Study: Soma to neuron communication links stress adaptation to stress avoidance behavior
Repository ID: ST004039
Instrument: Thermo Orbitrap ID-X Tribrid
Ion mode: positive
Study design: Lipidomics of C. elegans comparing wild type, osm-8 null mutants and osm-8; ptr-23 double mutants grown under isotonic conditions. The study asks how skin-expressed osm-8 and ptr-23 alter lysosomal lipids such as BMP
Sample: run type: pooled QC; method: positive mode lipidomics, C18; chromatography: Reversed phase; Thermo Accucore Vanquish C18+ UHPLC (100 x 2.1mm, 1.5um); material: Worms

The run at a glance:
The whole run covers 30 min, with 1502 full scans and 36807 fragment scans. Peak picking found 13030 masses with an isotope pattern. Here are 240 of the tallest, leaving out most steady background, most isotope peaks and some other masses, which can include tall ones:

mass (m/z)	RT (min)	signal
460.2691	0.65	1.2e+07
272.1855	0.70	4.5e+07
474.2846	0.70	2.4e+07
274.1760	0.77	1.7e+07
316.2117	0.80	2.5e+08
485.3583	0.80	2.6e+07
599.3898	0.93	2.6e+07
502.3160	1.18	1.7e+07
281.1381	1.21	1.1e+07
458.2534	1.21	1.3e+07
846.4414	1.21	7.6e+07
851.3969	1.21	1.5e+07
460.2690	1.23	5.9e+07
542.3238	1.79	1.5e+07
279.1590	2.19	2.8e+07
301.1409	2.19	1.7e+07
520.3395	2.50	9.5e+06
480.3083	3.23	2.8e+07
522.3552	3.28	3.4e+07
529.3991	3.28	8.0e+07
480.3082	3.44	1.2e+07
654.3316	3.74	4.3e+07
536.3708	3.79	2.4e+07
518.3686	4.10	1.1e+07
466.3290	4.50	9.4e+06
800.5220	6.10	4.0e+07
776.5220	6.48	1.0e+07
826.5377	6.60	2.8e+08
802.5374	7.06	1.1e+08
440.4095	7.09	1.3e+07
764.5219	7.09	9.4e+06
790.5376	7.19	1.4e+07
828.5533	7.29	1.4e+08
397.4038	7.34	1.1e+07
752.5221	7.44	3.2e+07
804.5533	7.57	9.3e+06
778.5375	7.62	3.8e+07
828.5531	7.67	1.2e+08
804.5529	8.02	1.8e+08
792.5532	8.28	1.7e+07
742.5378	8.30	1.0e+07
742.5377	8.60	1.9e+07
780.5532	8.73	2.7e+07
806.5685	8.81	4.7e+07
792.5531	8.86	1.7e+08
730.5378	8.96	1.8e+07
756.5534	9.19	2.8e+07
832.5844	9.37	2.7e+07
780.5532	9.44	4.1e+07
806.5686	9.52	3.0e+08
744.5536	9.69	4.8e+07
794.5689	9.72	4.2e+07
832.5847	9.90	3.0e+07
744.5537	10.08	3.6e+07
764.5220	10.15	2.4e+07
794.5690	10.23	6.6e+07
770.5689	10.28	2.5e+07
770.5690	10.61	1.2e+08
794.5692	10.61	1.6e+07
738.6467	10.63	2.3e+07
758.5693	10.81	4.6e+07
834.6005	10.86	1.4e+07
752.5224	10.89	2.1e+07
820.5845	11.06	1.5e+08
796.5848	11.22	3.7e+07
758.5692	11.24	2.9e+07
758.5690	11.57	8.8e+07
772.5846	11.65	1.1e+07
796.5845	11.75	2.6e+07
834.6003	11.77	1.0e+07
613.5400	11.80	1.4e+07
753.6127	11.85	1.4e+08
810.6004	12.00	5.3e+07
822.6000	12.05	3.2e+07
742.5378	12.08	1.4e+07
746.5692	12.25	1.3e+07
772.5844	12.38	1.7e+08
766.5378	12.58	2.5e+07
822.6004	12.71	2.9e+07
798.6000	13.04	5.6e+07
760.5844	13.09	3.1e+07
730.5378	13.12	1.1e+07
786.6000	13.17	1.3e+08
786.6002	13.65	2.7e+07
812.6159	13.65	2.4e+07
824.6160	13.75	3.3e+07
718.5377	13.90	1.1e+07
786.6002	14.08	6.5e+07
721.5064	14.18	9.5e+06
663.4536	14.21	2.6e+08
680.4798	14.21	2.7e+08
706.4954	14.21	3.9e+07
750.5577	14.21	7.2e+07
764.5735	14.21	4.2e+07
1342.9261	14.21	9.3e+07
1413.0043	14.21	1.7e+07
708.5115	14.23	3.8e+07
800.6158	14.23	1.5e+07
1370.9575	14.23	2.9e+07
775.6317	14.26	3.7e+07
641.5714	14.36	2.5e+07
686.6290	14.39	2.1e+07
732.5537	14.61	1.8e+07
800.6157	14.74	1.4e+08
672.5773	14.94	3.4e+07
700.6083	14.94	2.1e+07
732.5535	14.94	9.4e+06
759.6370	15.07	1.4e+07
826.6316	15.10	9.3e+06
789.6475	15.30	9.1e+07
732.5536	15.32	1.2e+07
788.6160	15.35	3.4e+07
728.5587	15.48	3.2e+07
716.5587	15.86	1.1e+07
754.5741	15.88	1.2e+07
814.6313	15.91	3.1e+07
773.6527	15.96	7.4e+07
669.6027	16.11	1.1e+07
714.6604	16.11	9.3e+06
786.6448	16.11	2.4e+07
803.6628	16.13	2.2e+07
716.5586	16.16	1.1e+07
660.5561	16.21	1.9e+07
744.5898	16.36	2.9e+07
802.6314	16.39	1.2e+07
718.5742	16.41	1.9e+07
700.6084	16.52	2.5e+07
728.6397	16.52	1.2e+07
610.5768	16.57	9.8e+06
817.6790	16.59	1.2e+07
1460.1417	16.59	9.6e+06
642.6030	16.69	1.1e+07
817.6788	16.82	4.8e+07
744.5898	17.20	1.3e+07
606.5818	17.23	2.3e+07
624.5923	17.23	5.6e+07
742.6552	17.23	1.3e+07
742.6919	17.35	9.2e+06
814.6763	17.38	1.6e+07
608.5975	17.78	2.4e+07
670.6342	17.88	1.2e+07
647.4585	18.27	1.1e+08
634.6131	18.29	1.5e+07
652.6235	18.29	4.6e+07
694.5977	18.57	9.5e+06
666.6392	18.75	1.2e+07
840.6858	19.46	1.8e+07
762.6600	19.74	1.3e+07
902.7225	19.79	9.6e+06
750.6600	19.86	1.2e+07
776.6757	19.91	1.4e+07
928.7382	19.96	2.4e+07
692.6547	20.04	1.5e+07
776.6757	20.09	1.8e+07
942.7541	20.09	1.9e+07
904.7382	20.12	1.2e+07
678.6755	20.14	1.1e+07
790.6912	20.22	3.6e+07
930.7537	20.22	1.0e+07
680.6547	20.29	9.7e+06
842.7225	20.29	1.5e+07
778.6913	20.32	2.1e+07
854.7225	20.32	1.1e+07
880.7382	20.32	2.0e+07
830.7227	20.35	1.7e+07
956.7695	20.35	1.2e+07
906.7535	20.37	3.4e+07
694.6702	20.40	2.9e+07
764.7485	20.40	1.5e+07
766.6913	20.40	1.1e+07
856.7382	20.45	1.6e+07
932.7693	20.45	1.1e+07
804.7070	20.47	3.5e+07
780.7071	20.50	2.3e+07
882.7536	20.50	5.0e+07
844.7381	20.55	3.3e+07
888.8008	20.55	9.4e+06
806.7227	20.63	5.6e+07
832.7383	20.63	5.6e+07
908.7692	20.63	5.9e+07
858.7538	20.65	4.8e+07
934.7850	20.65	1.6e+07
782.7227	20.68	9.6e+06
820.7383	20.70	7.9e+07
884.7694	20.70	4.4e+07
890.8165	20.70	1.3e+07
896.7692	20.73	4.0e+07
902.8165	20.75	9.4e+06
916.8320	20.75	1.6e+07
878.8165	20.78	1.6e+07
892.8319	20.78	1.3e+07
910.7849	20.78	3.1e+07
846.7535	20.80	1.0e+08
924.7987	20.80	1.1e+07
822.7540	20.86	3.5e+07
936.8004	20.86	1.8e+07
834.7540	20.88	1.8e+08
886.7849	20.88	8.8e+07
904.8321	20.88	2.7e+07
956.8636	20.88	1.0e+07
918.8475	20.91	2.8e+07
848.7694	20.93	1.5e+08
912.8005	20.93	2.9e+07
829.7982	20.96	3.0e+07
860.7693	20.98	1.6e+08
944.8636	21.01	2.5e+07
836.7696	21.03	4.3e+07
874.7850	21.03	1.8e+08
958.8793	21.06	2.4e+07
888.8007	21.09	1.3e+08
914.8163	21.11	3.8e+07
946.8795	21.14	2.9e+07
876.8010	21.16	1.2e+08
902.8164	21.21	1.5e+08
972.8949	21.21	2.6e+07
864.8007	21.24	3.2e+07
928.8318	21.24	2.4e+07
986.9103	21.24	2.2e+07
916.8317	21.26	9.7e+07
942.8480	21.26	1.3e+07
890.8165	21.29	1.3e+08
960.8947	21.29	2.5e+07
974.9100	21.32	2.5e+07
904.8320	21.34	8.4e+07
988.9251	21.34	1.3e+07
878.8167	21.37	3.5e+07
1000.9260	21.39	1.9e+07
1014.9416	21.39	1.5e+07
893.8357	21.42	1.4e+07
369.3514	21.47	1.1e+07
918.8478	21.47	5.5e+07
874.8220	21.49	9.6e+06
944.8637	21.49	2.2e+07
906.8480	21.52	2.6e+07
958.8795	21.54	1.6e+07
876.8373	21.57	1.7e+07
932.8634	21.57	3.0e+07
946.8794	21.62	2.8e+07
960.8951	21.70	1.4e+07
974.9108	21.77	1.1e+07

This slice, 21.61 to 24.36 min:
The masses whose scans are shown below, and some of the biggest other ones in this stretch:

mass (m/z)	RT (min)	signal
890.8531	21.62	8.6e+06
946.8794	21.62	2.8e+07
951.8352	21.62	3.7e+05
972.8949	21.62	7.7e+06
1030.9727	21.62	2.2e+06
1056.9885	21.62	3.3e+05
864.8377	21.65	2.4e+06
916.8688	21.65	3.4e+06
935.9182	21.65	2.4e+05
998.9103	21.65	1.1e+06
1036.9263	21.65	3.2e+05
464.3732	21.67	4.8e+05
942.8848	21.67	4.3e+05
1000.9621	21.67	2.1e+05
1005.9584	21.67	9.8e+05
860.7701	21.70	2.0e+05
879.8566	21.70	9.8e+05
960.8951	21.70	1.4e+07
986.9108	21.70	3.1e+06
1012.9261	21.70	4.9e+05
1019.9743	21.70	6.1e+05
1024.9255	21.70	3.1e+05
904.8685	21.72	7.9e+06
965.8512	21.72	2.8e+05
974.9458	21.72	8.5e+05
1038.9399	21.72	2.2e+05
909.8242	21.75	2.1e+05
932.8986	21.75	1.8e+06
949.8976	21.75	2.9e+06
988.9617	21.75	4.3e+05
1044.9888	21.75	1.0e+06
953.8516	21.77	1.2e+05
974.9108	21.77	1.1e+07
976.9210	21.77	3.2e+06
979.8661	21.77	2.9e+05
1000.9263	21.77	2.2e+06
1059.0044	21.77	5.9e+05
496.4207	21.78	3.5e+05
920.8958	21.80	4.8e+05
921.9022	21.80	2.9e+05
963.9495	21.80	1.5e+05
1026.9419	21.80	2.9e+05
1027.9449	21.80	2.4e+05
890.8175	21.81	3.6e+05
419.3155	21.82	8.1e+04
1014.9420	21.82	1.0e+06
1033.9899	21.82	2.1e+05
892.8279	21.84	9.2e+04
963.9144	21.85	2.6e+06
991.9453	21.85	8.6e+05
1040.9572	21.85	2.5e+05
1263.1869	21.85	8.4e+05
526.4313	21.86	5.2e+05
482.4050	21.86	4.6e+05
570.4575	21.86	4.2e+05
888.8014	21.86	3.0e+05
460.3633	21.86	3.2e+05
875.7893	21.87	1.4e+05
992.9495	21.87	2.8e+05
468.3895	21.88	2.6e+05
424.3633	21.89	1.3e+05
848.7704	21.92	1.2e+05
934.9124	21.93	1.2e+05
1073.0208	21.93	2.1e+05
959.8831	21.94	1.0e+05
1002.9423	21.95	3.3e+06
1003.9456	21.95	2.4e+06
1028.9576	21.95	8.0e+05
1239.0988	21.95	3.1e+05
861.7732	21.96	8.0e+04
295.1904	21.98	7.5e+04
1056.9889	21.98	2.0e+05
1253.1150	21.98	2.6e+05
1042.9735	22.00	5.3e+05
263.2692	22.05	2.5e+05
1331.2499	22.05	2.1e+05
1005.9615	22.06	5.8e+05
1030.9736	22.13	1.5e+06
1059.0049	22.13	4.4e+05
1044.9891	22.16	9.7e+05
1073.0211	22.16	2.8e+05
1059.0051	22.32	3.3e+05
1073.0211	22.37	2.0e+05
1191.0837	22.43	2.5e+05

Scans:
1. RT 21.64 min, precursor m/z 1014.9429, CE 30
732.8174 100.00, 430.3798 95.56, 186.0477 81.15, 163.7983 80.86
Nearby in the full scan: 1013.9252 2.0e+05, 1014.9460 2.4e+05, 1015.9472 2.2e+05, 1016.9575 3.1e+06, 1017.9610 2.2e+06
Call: Best ion formula, uncertain: C65H124NO6+. A better scan would help confirm this.

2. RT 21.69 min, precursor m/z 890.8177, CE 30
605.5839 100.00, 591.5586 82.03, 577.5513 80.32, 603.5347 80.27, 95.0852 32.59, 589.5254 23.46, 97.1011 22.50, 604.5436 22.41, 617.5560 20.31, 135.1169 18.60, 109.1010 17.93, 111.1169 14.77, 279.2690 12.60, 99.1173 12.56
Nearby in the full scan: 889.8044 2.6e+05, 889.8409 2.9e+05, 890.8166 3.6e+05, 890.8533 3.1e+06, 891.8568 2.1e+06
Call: The ion is C56H108NO6+.
Fragment ions: m/z 95.0852 C7H11+; m/z 97.1011 C7H13+; m/z 99.1173 C7H15+; m/z 109.1010 C8H13+; m/z 111.1169 C8H15+; m/z 135.1169 C10H15+; m/z 603.5347 C39H71O4+; m/z 605.5839 C40H77O3+

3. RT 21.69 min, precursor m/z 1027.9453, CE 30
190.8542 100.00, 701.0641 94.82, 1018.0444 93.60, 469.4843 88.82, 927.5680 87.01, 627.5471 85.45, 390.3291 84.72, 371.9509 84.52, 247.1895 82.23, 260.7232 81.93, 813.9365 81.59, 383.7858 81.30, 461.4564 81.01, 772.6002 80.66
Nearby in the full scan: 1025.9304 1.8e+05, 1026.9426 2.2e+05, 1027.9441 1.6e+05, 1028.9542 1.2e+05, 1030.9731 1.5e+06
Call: The ion is C66H124NO6+. What was isolated is the M+1 isotope of that ion.

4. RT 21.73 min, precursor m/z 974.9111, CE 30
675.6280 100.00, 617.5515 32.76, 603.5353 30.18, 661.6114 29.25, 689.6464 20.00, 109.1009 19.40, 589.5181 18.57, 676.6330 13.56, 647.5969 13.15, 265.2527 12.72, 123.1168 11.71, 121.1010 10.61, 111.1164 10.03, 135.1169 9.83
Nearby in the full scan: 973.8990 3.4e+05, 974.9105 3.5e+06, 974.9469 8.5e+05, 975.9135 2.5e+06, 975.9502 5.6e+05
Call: triacylglycerol; TG 59:2; C62H116O6; [M+NH4]+. Sum composition; the individual chains are not resolved.
Fragment ions: m/z 109.1009 C8H13+; m/z 111.1164 C8H15+; m/z 121.1010 C9H13+; m/z 123.1168 C9H15+; m/z 135.1169 C10H15+; m/z 265.2527 C18H33O+; m/z 589.5181 C38H69O4+; m/z 603.5353 C39H71O4+; m/z 647.5969 C42H79O4+; m/z 661.6114 C43H81O4+; m/z 675.6280 C44H83O4+

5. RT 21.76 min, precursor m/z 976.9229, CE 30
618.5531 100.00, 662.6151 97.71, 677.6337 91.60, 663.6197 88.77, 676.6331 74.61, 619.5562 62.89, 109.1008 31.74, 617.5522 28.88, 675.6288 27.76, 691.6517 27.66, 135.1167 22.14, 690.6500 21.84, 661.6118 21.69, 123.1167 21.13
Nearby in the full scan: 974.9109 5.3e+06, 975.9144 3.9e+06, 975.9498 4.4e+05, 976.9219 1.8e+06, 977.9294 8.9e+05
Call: triacylglycerol; TG 59:1; C62H118O6; [M+NH4]+.
Fragment ions: m/z 109.1008 C8H13+; m/z 123.1167 C9H15+; m/z 135.1167 C10H15+; m/z 661.6118 C43H81O4+; m/z 675.6288 C44H83O4+

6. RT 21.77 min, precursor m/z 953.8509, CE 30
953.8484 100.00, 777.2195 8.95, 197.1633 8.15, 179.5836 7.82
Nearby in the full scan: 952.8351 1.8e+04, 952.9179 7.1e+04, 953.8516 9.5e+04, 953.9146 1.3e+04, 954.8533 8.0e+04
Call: The ion is C60H114NaO6+. This ion alone may not settle the call.

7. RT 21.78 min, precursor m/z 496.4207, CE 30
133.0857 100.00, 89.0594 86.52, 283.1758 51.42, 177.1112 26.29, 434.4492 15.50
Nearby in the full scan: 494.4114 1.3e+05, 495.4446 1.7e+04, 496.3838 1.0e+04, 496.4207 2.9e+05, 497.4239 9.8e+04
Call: Likely formula C26H54O7 ([M+NH4]+, ion C26H58NO7+). Class: Organooxygen compounds.

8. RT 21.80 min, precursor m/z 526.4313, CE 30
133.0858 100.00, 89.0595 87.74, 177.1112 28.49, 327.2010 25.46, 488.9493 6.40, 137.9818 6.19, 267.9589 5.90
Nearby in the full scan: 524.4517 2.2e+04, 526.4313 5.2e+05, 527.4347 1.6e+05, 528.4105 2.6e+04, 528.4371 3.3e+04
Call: Likely formula C27H56O8 ([M+NH4]+, ion C27H60NO8+). Class: Organooxygen compounds.
Fragment ions: m/z 327.2010 C14H31O8+ (C13H29N lost)
Structure candidates for C27H56O8 [M+NH4]+, most likely first: CCCCCCCCCCCCCOCCOCCOCCOCCOCCOCCOCCO (0.19); CCCCCCCCCCCC(C)OCCOCCOCCOCCOCCOCCOCCO (in silico) (0.10); other (0.71)

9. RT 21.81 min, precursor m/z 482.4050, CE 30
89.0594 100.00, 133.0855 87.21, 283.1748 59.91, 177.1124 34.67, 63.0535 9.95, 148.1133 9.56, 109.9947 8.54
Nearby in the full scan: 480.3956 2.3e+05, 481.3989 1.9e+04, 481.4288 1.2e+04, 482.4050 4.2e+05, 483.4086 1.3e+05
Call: Likely formula C25H52O7 ([M+NH4]+, ion C25H56NO7+). Class: Organooxygen compounds.
Fragment ions: m/z 283.1748 C12H27O7+ (C13H29N lost)
Structure candidates for C25H52O7 [M+NH4]+, most likely first: CCCCCCCCCCCCCOCCOCCOCCOCCOCCOCCO (0.28); CCCCCCCCCCCC(C)OCCOCCOCCOCCOCCOCCO (in silico) (0.06); other (0.66)

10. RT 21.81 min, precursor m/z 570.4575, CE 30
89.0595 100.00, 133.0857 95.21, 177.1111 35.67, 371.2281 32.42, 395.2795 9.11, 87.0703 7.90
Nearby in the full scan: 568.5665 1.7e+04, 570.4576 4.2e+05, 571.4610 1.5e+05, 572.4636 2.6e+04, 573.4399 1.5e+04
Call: Likely formula C29H60O9 ([M+NH4]+, ion C29H64NO9+). Class: Organooxygen compounds.
Fragment ions: m/z 89.0595 C4H9O2+; m/z 133.0857 C6H13O3+; m/z 177.1111 C8H17O4+
Structure candidates for C29H60O9 [M+NH4]+, most likely first: CCCCCCCCCCCC(C)OCCOCCOCCOCCOCCOCCOCCOCCO (0.26); CCCCCCCCCCCCCOCCOCCOCCOCCOCCOCCOCCOCCO (0.14); CCCCCCCCCCC(CC)OCCOCCOCCOCCOCCOCCOCCOCCO (in silico) (0.04); CCCCCCC(CCCCCC)OCCOCCOCCOCCOCCOCCOCCOCCO (in silico) (0.03); other (0.53)

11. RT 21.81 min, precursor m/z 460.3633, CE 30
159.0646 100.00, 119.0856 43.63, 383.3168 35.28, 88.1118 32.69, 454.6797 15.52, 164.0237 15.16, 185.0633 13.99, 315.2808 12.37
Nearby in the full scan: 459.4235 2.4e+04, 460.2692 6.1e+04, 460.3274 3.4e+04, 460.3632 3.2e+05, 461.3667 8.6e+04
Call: The ion is C25H50NO6+.
Fragment ions: m/z 119.0856 C9H11+; m/z 159.0646 C7H11O4+

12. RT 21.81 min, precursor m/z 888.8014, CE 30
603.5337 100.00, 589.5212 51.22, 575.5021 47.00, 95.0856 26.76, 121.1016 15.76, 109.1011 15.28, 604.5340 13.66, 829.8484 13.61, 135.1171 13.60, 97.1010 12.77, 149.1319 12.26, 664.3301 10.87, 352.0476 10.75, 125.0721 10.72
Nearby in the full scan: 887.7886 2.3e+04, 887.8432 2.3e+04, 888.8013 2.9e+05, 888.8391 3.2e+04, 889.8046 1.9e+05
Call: [M+NH4]+ of TG 53:3, C56H102O6 (rule-based lipid annotation).
Fragment ions: m/z 95.0856 C7H11+; m/z 97.1010 C7H13+; m/z 109.1011 C8H13+; m/z 121.1016 C9H13+; m/z 135.1171 C10H15+; m/z 149.1319 C11H17+; m/z 575.5021 C37H67O4+; m/z 603.5337 C39H71O4+

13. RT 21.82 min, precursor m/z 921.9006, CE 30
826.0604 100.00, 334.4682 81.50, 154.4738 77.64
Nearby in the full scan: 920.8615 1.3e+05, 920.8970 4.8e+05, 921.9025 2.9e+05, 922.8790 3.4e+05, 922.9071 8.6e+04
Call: Best ion formula, uncertain: C59H118NO5+. What was isolated is the M+1 isotope of that ion.

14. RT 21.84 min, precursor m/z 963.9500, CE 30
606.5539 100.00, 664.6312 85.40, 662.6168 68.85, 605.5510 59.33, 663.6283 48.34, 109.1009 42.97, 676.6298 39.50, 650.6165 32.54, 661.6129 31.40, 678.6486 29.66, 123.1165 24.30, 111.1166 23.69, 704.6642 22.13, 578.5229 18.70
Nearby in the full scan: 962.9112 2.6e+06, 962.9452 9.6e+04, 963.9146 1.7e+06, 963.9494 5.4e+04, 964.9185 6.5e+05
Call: Fragments with one fitting formula: 123.1165 C9H15+, 111.1166 C8H15+, 109.1009 C8H13+. The spectrum may be mixed.

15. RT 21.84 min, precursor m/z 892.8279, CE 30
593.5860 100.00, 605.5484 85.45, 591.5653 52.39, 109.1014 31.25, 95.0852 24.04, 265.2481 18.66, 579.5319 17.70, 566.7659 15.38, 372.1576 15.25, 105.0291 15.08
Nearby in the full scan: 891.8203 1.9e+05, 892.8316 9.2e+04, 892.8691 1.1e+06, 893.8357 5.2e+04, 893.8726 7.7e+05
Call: Fragments with one fitting formula: 109.1014 C8H13+, 95.0852 C7H11+. The spectrum may be mixed.

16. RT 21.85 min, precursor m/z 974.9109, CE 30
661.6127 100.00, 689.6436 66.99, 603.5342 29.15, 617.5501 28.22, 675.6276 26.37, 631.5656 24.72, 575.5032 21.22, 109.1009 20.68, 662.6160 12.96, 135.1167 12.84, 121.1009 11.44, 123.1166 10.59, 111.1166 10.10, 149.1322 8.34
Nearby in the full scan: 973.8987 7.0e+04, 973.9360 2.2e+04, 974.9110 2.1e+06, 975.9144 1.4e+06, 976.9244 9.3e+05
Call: triacylglycerol; TG 59:2; C62H116O6; [M+NH4]+.
Fragment ions: m/z 109.1009 C8H13+; m/z 111.1166 C8H15+; m/z 121.1009 C9H13+; m/z 123.1166 C9H15+; m/z 135.1167 C10H15+; m/z 149.1322 C11H17+; m/z 575.5032 C37H67O4+; m/z 603.5342 C39H71O4+; m/z 617.5501 C40H73O4+; m/z 631.5656 C41H75O4+; m/z 661.6127 C43H81O4+; m/z 675.6276 C44H83O4+; m/z 689.6436 C45H85O4+

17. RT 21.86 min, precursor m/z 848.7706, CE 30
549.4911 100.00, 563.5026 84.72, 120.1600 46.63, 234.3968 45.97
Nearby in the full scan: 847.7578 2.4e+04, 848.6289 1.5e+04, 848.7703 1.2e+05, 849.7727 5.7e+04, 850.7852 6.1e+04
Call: Best ion formula, uncertain: C53H102NO6+.

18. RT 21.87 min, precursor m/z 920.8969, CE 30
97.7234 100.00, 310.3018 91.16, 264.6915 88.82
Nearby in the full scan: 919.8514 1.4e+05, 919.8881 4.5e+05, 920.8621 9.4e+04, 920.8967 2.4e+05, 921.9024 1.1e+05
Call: Best ion formula, uncertain: C59H118NO5+. A better scan would help confirm this. Some main peaks are unassigned, so the spectrum may be mixed.

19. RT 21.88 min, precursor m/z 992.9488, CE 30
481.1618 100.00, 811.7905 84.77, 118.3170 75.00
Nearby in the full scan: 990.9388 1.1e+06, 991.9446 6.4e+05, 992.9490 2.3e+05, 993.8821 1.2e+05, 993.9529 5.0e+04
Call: Best ion formula, uncertain: C63H124NO6+. What was isolated is the M+2 isotope of that ion.

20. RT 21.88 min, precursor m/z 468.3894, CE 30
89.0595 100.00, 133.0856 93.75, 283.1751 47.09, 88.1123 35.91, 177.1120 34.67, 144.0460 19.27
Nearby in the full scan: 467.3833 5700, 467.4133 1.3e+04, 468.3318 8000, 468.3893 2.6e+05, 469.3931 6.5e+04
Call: The ion is C24H54NO7+. Class: Organooxygen compounds.
Fragment ions: m/z 283.1751 C12H27O7+ (C12H27N lost)

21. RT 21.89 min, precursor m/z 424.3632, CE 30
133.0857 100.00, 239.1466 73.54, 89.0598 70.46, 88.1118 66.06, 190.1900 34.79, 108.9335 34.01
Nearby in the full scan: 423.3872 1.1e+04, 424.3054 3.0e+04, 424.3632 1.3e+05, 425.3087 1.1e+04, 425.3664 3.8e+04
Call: The ion is C22H50NO6+.

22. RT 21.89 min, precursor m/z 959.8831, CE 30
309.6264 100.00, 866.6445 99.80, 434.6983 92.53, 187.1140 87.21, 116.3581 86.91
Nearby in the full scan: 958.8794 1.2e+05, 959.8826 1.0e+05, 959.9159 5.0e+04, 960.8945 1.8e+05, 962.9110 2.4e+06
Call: Best ion formula, uncertain: C61H116NO6+. What was isolated is the M+1 isotope of that ion.

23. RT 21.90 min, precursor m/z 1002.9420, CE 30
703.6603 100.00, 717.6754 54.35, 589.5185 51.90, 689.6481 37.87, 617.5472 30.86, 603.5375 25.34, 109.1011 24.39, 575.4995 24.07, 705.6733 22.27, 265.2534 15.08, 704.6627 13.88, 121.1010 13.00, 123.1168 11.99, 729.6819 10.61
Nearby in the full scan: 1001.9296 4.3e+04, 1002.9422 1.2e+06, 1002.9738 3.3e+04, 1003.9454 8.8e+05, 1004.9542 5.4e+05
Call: Lipid: TG 61:2 (C64H120O6, [M+NH4]+). Only the total of carbons and double bonds is known.
Fragment ions: m/z 109.1011 C8H13+; m/z 121.1010 C9H13+; m/z 123.1168 C9H15+; m/z 589.5185 C38H69O4+; m/z 703.6603 C46H87O4+; m/z 705.6733 C46H89O4+; m/z 717.6754 C47H89O4+

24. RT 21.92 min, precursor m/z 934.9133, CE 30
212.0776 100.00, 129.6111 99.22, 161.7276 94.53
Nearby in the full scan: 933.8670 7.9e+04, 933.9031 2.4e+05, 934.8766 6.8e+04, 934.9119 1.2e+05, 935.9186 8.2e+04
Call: Best ion formula, uncertain: C60H120NO5+. A better scan would help confirm this. Some main peaks are unassigned, so the spectrum may be mixed.

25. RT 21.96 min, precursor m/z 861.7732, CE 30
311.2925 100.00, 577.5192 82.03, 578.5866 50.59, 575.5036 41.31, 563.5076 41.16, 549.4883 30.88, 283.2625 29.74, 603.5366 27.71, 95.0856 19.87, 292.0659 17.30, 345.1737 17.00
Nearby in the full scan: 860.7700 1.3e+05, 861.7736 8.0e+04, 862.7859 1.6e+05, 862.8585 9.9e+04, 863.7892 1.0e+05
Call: The ion is C54H102NO6+. Class: Glycerolipids. What was isolated is the M+1 isotope of that ion.

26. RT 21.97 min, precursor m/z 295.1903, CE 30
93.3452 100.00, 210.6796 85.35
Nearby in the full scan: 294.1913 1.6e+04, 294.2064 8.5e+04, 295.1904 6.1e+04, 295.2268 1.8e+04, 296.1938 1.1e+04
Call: Best ion formula, uncertain: C17H27O4+. Possibly formed in the source. Some main peaks are unassigned, so the spectrum may be mixed.

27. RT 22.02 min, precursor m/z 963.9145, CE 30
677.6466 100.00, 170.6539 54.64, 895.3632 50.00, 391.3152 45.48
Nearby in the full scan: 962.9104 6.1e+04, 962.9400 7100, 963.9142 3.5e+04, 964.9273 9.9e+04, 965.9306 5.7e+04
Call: Best ion formula, uncertain: C61H120NO6+. What was isolated is the M+1 isotope of that ion.

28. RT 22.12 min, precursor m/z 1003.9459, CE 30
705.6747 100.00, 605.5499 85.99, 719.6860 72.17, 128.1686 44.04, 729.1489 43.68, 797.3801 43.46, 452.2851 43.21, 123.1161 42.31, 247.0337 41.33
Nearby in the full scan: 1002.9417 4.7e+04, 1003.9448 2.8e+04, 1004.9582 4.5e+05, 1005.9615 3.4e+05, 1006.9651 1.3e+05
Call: Best ion formula, uncertain: C64H124NO6+. What was isolated is the M+1 isotope of that ion.

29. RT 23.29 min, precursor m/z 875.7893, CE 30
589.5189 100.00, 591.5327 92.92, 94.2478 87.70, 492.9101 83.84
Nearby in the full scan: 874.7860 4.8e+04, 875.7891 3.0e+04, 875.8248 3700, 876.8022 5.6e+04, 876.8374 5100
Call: Best ion formula, uncertain: C55H104NO6+.

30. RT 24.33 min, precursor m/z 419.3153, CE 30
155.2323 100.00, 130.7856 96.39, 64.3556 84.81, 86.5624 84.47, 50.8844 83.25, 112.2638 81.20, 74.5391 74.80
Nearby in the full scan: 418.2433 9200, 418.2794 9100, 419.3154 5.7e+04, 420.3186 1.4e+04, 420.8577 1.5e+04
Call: The ion is C26H43O4+. A better scan would help confirm this. Some main peaks are unassigned, so the spectrum may be mixed.

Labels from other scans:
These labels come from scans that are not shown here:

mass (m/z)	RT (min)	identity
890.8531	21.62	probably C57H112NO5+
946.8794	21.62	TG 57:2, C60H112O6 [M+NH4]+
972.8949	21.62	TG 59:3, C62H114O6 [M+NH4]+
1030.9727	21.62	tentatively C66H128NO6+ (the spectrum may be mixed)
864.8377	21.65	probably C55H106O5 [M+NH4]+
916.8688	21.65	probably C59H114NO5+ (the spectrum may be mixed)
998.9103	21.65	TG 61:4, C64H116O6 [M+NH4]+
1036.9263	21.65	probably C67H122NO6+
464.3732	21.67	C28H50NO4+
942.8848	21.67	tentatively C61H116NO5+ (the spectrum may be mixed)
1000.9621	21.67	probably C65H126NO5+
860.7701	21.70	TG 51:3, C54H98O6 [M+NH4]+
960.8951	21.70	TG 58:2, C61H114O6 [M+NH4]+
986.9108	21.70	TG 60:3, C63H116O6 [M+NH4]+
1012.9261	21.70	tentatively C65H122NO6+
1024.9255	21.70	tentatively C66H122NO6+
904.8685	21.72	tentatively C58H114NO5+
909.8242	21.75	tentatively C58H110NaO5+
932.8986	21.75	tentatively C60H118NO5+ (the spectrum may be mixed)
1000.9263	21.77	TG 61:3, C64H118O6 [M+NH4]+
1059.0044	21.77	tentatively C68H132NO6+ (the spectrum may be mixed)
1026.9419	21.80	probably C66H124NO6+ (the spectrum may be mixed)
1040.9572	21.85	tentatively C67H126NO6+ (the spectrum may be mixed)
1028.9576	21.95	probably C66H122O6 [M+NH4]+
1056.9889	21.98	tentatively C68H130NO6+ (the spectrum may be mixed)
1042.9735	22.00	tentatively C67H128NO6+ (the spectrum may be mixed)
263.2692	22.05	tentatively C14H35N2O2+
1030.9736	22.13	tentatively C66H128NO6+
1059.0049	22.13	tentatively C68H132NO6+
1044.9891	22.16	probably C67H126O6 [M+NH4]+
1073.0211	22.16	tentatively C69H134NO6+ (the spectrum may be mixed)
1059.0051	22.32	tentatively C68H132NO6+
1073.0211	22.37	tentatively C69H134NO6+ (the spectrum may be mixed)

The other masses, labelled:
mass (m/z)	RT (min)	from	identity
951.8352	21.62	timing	probably [M+Na]+ of the molecule that gives 946.8794 (TG 57:2)
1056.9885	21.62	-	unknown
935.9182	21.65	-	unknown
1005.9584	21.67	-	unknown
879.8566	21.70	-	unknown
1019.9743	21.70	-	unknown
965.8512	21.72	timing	probably [M+Na]+ of the molecule that gives 960.8951 (TG 58:2)
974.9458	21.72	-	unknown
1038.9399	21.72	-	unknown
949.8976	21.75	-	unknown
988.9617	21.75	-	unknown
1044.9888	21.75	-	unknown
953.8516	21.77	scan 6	probably C60H114NaO6+
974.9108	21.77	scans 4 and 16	TG 59:2, C62H116O6 [M+NH4]+
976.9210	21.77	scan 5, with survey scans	probably an isotope peak of 974.9108, and not the ion that its scan alone suggests
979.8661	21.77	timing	probably [M+Na]+ of the molecule that gives 974.9108 (TG 59:2)
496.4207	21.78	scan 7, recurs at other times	probably C26H54O7 [M+NH4]+ (perhaps background, or a peak's tail)
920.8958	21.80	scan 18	tentatively C59H118NO5+ (the spectrum may be mixed)
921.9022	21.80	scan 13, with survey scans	probably an isotope peak of 920.8958
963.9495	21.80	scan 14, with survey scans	probably an isotope peak of 962.9456
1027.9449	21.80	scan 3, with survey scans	probably an isotope peak of 1026.9419
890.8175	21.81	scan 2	C56H108NO6+
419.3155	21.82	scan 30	probably C26H43O4+ (the spectrum may be mixed)
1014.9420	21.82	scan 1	tentatively C65H124NO6+
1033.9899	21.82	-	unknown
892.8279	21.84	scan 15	unknown
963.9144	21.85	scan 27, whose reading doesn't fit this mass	unknown
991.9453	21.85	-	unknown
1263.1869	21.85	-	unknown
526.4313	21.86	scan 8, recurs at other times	probably C27H56O8 [M+NH4]+ (perhaps background, or a peak's tail)
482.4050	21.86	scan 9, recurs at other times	probably C25H52O7 [M+NH4]+ (perhaps background, or a peak's tail)
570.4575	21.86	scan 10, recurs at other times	probably C29H60O9 [M+NH4]+ (perhaps background, or a peak's tail)
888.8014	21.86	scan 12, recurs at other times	TG 53:3, C56H102O6 [M+NH4]+ (perhaps background, or a peak's tail)
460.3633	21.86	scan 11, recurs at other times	C25H50NO6+ (perhaps background, or a peak's tail)
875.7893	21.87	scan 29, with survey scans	probably an isotope peak of 874.7859
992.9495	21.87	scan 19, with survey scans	probably an isotope peak of 991.9453
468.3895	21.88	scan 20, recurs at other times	C24H54NO7+ (perhaps background, or a peak's tail)
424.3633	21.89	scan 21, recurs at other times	C22H50NO6+ (perhaps background, or a peak's tail)
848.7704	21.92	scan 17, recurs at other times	tentatively C53H102NO6+ (perhaps background, or a peak's tail)
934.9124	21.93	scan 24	tentatively C60H120NO5+ (the spectrum may be mixed)
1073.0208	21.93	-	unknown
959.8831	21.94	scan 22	perhaps an isotope peak of C61H116NO6+
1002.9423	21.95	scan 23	TG 61:2, C64H120O6 [M+NH4]+
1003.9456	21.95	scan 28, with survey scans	probably an isotope peak of 1002.9423
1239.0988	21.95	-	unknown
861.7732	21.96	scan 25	perhaps an isotope peak of C54H102NO6+
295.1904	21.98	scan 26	tentatively C17H27O4+ (the spectrum may be mixed)
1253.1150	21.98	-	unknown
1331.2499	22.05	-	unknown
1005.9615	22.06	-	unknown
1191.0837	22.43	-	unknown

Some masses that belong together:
- At 21.62 min, 2 masses probably come from one molecule, TG 57:2 (C60H112O6): 946.8794 [M+NH4]+ and 951.8352 [M+Na]+.
- At 21.70 min, 2 masses probably come from one molecule, TG 58:2 (C61H114O6): 960.8951 [M+NH4]+ and 965.8512 [M+Na]+.
- At 21.77 min, 2 masses probably come from one molecule, TG 59:2 (C62H116O6): 974.9108 [M+NH4]+ and 979.8661 [M+Na]+.